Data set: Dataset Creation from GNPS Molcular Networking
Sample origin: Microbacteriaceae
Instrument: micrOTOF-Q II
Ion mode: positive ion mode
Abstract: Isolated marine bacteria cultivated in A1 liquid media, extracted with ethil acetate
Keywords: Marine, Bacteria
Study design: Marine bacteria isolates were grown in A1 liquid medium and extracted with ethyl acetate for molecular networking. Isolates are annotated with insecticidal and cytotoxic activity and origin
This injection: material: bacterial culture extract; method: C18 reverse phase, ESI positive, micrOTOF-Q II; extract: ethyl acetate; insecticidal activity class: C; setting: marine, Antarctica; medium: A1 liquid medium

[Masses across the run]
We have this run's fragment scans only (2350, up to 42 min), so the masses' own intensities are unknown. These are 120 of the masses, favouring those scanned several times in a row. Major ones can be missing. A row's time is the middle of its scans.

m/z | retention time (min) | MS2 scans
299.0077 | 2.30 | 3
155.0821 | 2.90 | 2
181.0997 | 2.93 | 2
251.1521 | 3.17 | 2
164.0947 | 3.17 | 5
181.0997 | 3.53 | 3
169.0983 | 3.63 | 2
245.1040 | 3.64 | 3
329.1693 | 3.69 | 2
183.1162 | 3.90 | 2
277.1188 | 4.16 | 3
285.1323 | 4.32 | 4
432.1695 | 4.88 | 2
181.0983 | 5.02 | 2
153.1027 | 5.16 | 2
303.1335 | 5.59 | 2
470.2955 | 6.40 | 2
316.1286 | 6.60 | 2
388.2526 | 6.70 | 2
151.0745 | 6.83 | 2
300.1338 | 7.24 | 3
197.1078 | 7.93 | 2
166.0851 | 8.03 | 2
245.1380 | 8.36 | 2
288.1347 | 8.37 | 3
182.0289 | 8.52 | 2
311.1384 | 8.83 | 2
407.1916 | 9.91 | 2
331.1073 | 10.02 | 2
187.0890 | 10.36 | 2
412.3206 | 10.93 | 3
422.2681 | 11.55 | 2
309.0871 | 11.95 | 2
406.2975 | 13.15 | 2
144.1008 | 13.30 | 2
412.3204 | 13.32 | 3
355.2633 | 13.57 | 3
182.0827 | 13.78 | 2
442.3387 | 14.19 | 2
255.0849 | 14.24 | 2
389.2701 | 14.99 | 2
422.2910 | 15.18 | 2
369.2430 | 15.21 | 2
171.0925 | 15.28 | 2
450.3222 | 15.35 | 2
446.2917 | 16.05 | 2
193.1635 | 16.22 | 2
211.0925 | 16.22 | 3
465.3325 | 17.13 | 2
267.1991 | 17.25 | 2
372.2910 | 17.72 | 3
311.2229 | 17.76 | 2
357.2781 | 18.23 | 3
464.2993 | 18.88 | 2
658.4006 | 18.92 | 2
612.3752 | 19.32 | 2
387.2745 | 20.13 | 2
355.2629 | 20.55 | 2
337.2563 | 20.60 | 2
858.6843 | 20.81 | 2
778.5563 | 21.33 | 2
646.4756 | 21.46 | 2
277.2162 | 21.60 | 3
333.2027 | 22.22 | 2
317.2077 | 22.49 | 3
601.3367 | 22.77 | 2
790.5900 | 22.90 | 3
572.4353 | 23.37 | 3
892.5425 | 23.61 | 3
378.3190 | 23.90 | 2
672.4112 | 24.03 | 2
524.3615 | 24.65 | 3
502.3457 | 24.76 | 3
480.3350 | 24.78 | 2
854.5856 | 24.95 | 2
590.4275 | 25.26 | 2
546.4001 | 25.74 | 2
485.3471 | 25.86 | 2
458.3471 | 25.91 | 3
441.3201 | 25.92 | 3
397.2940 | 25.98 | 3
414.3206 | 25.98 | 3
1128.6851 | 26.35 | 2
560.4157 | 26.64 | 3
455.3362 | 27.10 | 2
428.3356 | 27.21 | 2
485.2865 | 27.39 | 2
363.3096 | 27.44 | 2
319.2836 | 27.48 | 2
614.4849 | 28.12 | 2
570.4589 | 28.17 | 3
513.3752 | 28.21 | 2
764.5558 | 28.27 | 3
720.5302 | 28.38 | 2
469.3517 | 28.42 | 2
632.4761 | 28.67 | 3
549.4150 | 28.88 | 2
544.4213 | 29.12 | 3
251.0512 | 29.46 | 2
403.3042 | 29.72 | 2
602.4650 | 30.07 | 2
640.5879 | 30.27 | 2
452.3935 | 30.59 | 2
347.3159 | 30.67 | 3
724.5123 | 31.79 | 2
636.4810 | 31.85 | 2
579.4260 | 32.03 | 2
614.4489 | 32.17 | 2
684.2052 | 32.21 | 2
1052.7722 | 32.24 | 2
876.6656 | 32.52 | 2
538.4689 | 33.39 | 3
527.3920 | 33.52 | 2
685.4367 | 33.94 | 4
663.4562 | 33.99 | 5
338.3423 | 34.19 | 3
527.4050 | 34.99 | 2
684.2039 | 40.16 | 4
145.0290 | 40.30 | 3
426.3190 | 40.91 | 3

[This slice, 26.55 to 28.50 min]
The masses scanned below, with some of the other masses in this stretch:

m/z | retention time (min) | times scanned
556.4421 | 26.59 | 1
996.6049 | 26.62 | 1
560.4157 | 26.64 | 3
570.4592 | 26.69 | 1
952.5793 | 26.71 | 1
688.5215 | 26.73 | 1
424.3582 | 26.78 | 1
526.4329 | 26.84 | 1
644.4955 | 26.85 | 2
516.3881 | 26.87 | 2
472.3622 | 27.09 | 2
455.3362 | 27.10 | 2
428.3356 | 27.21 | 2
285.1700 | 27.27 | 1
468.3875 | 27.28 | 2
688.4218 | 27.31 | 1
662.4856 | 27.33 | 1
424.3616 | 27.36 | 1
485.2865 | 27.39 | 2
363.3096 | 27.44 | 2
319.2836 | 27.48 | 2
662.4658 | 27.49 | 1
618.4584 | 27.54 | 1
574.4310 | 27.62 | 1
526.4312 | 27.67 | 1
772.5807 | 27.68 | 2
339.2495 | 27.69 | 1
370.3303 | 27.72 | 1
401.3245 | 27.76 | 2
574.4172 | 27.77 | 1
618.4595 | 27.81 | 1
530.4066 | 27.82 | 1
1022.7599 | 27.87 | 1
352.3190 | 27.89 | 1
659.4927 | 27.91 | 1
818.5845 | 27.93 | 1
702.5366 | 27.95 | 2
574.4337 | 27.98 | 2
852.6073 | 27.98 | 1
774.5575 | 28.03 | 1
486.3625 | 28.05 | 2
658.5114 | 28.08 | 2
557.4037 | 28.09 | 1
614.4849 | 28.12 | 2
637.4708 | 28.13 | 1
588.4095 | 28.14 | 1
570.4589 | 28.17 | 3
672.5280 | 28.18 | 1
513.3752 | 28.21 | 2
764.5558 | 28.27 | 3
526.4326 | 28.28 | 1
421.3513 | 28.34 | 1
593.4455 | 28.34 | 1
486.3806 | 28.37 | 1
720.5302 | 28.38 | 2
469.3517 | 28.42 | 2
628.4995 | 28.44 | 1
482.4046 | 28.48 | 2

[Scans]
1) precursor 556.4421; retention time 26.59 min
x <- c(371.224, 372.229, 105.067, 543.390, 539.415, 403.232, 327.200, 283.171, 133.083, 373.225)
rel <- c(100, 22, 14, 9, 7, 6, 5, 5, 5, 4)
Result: C28H62NO9+; most likely C28H58O9 as [M+NH4]+. No structure assigned. Confidence 0.89. Likely class: Organooxygen compounds.
Fragment ions: 327.200: C14H31O8+; 371.224: C16H35O9+; 539.415: C28H59O9+ loss of NH3
Structure candidates for C28H58O9 [M+NH4]+, most likely first: Octaethylene glycol monododecyl ether, CCCCCCCCCCCCOCCOCCOCCOCCOCCOCCOCCOCCO 47%; CC(C)CC(C)CC(CC(C)C)OCCOCCOCCOCCOCCOCCOCCOCCO 6%; other 47%

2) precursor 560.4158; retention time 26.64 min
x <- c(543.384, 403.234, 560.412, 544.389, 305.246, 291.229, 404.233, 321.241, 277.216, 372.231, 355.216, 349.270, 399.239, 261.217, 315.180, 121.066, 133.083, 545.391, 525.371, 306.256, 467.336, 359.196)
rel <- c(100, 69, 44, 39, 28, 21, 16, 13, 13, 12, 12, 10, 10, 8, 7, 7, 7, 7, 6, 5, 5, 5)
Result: Best ion formula, uncertain: C30H58NO8+. A better scan would help confirm this.

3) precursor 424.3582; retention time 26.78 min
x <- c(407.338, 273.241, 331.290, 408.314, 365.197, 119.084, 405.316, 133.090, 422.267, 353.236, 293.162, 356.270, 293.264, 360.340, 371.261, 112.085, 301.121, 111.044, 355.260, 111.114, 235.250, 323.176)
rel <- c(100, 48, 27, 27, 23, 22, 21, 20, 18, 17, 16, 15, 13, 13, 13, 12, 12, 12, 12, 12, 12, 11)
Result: Neutral losses: CH2O2 + H2O to 360.340. Fragments with one fitting formula: 111.044 C6H7O2+. No confident formula. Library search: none.

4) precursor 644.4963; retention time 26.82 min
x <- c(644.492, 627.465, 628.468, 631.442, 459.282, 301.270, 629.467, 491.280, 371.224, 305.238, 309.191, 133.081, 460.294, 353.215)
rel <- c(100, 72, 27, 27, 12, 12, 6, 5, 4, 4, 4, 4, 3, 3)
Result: C32H70NO11+; most likely C32H66O11 as [M+NH4]+. No structure assigned.

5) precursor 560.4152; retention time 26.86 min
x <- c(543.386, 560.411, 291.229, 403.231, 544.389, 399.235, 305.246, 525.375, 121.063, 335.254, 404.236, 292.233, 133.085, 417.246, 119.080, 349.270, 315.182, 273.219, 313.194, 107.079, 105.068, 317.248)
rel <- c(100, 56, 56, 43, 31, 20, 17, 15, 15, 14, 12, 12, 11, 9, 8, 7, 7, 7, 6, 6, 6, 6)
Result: C30H58NO8+; most likely C30H54O8 as [M+NH4]+. No structure assigned. Confidence 0.93.
Fragment ions: 105.068: C8H9+; 273.219: C19H29O+; 291.229: C19H31O2+; 305.246: C20H33O2+; 403.231: C20H35O8+; 417.246: C21H37O8+; 525.375: C30H53O7+ loss of H2O + NH3; 543.386: C30H55O8+ loss of NH3; 560.411: C30H58NO8+ precursor

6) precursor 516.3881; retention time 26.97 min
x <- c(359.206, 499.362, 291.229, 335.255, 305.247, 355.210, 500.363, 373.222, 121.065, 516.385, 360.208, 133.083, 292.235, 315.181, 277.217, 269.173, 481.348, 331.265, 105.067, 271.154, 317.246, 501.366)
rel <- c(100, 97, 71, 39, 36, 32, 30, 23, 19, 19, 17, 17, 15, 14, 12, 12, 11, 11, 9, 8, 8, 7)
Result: C28H54NO7+; most likely C28H50O7 as [M+NH4]+. No structure assigned.

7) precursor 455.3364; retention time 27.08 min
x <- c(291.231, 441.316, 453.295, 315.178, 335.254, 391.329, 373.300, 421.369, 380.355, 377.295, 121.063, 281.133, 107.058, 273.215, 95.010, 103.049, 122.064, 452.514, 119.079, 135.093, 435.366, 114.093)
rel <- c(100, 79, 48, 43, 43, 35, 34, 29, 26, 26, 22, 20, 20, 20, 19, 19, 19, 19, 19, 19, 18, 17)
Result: Best ion formula, uncertain: C26H47O6+. Another ion of the same compound would help confirm this. Much of the strong signal is not assigned to this ion.

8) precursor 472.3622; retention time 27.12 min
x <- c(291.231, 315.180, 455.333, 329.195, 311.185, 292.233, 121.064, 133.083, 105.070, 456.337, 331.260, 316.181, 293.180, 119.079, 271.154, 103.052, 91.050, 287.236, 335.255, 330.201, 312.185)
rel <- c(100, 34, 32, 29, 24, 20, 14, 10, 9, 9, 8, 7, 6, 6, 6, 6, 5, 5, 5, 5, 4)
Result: C26H50NO6+; most likely C26H46O6 as [M+NH4]+. No structure assigned. Much of the strong signal is not assigned to this ion.

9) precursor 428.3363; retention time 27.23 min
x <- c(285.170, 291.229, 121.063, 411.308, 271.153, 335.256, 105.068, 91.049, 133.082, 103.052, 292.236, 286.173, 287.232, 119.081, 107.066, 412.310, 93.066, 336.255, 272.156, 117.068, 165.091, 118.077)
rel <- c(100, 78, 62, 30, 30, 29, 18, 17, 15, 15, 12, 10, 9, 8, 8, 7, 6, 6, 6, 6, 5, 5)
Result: C24H46NO5+; most likely C24H42O5 as [M+NH4]+. No structure assigned. Confidence 0.82.
Fragment ions: 121.063: C8H9O+; 271.153: C14H23O5+; 285.170: C15H25O5+; 335.256: C21H35O3+; 411.308: C24H43O5+ loss of NH3

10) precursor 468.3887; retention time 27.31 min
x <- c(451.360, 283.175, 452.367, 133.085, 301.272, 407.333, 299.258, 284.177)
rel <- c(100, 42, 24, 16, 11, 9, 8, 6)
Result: Tentatively Hexaethylene glycol monododecyl ether, CCCCCCCCCCCCOCCOCCOCCOCCOCCOCCO or a related isomer (C24H50O7, [M+NH4]+). Confidence 0.68. Likely class: Organooxygen compounds.
Fragment ions: 283.175: C12H27O7+; 407.333: C22H47O6+ loss of C2H7NO; 451.360: C24H51O7+ loss of NH3

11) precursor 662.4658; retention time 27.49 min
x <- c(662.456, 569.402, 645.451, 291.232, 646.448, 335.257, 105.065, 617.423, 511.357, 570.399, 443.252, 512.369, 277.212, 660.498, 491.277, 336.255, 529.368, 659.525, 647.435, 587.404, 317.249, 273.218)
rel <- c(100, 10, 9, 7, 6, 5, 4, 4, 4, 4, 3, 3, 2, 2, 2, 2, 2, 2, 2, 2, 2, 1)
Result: Fragments with one fitting formula: 105.065 C3H9N2O2+. No confident formula. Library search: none.

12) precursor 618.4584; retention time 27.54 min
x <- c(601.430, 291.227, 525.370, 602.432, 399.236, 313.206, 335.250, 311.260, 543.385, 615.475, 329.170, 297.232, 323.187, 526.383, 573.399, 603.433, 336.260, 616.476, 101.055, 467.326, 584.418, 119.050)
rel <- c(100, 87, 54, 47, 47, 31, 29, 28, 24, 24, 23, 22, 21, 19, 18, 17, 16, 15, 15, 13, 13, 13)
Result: Best ion formula, uncertain: C33H64NO9+. A better scan would help confirm this.

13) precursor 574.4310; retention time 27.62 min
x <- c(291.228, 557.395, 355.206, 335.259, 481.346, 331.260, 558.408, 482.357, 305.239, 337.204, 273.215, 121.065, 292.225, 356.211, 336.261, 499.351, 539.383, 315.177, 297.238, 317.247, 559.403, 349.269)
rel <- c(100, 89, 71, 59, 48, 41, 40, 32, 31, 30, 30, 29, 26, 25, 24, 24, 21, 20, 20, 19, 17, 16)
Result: Fragments with one fitting formula: 121.065 C8H9O+. No confident formula. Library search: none.

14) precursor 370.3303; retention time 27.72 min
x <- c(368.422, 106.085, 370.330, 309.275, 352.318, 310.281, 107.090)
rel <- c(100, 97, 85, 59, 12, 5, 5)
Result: Best ion formula, uncertain: C22H44NO3+. A better scan would help confirm this.

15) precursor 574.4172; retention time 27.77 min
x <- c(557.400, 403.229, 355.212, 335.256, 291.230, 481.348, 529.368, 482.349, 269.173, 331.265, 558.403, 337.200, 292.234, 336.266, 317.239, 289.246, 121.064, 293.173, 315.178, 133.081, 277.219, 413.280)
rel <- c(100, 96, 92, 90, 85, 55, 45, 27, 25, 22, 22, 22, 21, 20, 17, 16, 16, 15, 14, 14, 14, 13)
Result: No confident formula. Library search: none.

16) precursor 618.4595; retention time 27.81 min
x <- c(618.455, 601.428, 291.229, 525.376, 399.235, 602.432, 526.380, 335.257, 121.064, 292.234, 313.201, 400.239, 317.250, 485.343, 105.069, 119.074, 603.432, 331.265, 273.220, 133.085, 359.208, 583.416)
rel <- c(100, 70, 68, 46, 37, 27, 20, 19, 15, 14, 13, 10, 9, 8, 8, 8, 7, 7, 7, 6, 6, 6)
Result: C33H64NO9+; most likely C33H60O9 as [M+NH4]+. No structure assigned. Confidence 0.82.
Fragment ions: 105.069: C8H9+; 121.064: C8H9O+; 273.220: C19H29O+; 291.229: C19H31O2+; 313.201: C17H29O5+; 335.257: C21H35O3+; 485.343: C27H49O7+; 525.376: C30H53O7+; 583.416: C33H59O8+ loss of H2O + NH3; 601.428: C33H61O9+ loss of NH3; 618.455: C33H64NO9+ precursor

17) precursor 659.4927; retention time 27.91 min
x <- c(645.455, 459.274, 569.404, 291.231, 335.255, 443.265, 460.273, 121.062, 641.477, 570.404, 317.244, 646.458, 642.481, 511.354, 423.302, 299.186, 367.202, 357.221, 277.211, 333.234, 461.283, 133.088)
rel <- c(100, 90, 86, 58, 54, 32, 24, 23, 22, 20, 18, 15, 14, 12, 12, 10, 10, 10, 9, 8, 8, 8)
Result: Neutral losses: H2O to 641.477. No confident formula. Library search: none.

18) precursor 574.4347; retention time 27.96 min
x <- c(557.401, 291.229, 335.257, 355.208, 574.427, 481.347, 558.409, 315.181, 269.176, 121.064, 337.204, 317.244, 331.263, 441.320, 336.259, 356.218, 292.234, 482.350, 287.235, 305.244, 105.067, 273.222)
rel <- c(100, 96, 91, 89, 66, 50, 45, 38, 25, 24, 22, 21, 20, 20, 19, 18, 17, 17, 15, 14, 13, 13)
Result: Best ion formula, uncertain: C31H60NO8+.

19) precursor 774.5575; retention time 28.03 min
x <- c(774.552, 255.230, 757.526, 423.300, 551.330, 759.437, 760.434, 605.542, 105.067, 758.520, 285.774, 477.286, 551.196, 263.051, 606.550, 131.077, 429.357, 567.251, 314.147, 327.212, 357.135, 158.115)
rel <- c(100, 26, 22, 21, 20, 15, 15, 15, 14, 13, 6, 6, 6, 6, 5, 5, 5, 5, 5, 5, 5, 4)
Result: Neutral losses: NH3 to 757.526. No confident formula. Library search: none.

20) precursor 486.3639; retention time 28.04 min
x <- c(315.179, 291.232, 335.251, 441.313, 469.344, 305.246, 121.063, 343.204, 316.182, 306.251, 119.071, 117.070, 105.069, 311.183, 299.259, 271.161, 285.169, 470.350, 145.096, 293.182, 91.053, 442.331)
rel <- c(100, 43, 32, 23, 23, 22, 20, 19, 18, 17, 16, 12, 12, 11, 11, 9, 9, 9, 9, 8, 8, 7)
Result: Fragments with one fitting formula: 145.096 C6H13N2O2+, 105.069 C8H9+, 91.053 C7H7+. No confident formula. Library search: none.

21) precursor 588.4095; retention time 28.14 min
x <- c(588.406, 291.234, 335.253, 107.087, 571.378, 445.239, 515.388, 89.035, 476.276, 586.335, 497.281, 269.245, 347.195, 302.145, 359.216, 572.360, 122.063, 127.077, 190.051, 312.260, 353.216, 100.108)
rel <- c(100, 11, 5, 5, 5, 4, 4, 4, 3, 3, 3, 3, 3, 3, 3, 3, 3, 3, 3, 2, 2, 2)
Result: Neutral losses: NH3 to 571.378. No confident formula. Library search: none.

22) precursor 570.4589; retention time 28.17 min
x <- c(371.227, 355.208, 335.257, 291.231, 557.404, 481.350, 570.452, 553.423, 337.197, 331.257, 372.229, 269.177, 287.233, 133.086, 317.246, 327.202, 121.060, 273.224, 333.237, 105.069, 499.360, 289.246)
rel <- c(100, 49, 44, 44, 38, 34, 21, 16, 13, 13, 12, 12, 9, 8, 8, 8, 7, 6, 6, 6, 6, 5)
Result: Fragments with one fitting formula: 133.086 C6H13O3+, 105.069 C8H9+. No confident formula. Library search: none.

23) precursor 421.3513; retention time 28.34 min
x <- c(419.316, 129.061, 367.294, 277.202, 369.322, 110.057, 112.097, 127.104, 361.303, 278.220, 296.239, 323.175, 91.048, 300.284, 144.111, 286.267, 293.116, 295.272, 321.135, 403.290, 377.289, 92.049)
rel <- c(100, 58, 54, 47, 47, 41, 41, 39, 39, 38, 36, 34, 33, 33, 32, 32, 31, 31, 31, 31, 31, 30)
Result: Fragments with one fitting formula: 92.049 C6H6N+. No confident formula. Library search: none.

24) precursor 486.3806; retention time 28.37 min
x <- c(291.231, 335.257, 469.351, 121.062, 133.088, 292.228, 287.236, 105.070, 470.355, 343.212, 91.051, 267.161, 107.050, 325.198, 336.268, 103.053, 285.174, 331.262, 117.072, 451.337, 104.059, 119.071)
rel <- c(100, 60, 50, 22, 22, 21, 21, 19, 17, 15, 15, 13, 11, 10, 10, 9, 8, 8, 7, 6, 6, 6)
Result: Best ion formula, uncertain: C27H52NO6+. Much of the strong signal is not assigned to this ion.

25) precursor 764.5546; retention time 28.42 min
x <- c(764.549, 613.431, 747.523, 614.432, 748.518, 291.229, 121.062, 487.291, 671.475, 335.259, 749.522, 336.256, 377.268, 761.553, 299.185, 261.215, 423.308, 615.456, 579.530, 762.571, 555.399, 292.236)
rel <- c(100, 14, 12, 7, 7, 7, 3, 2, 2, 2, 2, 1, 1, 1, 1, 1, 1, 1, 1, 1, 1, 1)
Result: Neutral losses: NH3 to 747.523. No confident formula. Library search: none.

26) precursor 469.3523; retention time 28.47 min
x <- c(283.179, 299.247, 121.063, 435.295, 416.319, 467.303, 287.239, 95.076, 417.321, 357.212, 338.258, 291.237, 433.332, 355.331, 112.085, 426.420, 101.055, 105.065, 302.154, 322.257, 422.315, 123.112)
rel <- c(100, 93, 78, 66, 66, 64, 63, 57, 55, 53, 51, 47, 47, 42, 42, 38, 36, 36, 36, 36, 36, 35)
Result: Fragments with one fitting formula: 105.065 C3H9N2O2+. No confident formula. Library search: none.

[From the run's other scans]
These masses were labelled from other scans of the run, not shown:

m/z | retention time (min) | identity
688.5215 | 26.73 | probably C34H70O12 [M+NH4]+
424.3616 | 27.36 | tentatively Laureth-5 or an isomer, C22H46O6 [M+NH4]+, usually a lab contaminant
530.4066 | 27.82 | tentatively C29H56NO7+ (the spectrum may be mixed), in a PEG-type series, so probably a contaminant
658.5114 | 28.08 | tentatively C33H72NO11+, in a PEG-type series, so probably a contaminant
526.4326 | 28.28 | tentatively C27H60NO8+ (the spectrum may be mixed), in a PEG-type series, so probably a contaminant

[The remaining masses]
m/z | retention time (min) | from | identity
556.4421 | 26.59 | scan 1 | probably C28H58O9 [M+NH4]+
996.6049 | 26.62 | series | probably a PEG-type polymer or detergent, in a series 44.026 Da apart in neutral mass
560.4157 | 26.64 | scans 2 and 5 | probably C30H54O8 [M+NH4]+, in a PEG-type series, so probably a contaminant
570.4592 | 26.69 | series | probably a PEG-type polymer or detergent, in a series 44.026 Da apart in neutral mass
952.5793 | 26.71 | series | probably a PEG-type polymer or detergent, in a series 44.026 Da apart in neutral mass
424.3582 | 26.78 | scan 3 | unlabelled
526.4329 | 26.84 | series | probably a PEG-type polymer or detergent, in a series 44.026 Da apart in neutral mass
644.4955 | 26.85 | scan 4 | probably C32H66O11 [M+NH4]+
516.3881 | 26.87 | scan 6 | probably C28H50O7 [M+NH4]+, in a PEG-type series, so probably a contaminant
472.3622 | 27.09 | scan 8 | probably C26H46O6 [M+NH4]+ (the spectrum may be mixed), in a PEG-type series, so probably a contaminant
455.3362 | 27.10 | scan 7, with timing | probably [M+H]+ of the molecule that gives 472.3622 (C26H46O6), in a PEG-type series, so probably a contaminant
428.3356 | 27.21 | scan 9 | probably C24H42O5 [M+NH4]+, in a PEG-type series, so probably a contaminant
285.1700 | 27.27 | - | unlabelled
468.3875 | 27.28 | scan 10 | tentatively Hexaethylene glycol monododecyl ether or an isomer, C24H50O7 [M+NH4]+, usually a lab contaminant
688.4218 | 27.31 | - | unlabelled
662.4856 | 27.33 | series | probably a PEG-type polymer or detergent, in a series 44.026 Da apart in neutral mass
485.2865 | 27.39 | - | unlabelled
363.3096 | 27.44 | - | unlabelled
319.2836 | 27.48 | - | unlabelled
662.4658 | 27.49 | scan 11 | unlabelled
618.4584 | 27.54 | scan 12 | tentatively C33H64NO9+, in a PEG-type series, so probably a contaminant
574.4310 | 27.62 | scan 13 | unlabelled
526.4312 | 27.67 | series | probably a PEG-type polymer or detergent, in a series 44.026 Da apart in neutral mass
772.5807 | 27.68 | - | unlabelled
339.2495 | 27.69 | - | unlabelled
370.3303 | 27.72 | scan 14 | tentatively C22H44NO3+
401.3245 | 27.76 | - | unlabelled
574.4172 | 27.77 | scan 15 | unlabelled
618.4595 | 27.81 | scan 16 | probably C33H60O9 [M+NH4]+, in a PEG-type series, so probably a contaminant
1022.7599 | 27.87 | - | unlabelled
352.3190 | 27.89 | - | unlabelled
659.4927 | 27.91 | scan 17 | unlabelled
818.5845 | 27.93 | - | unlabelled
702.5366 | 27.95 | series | probably a PEG-type polymer or detergent, in a series 44.026 Da apart in neutral mass
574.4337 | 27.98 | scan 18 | tentatively C31H60NO8+, in a PEG-type series, so probably a contaminant
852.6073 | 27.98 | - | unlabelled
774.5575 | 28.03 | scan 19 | unlabelled
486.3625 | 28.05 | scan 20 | unlabelled
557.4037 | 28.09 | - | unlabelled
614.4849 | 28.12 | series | probably a PEG-type polymer or detergent, in a series 44.026 Da apart in neutral mass
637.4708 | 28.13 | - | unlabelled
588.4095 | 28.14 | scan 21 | unlabelled
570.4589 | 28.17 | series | probably a PEG-type polymer or detergent, in a series 44.026 Da apart in neutral mass
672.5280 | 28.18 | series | probably a PEG-type polymer or detergent, in a series 44.026 Da apart in neutral mass
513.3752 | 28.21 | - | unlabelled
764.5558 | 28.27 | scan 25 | unlabelled
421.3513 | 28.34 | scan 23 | unlabelled
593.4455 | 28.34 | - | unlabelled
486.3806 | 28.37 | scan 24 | tentatively C27H52NO6+ (the spectrum may be mixed), in a PEG-type series, so probably a contaminant
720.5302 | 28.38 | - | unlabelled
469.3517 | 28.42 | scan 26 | unlabelled
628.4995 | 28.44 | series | probably a PEG-type polymer or detergent, in a series 44.026 Da apart in neutral mass
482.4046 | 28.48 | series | probably a PEG-type polymer or detergent, in a series 44.026 Da apart in neutral mass

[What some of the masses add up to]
- At 27.09 min, 2 masses probably come from one molecule, C26H46O6, in a PEG-type series, so probably a contaminant: 472.3622 [M+NH4]+ and 455.3362 [M+H]+.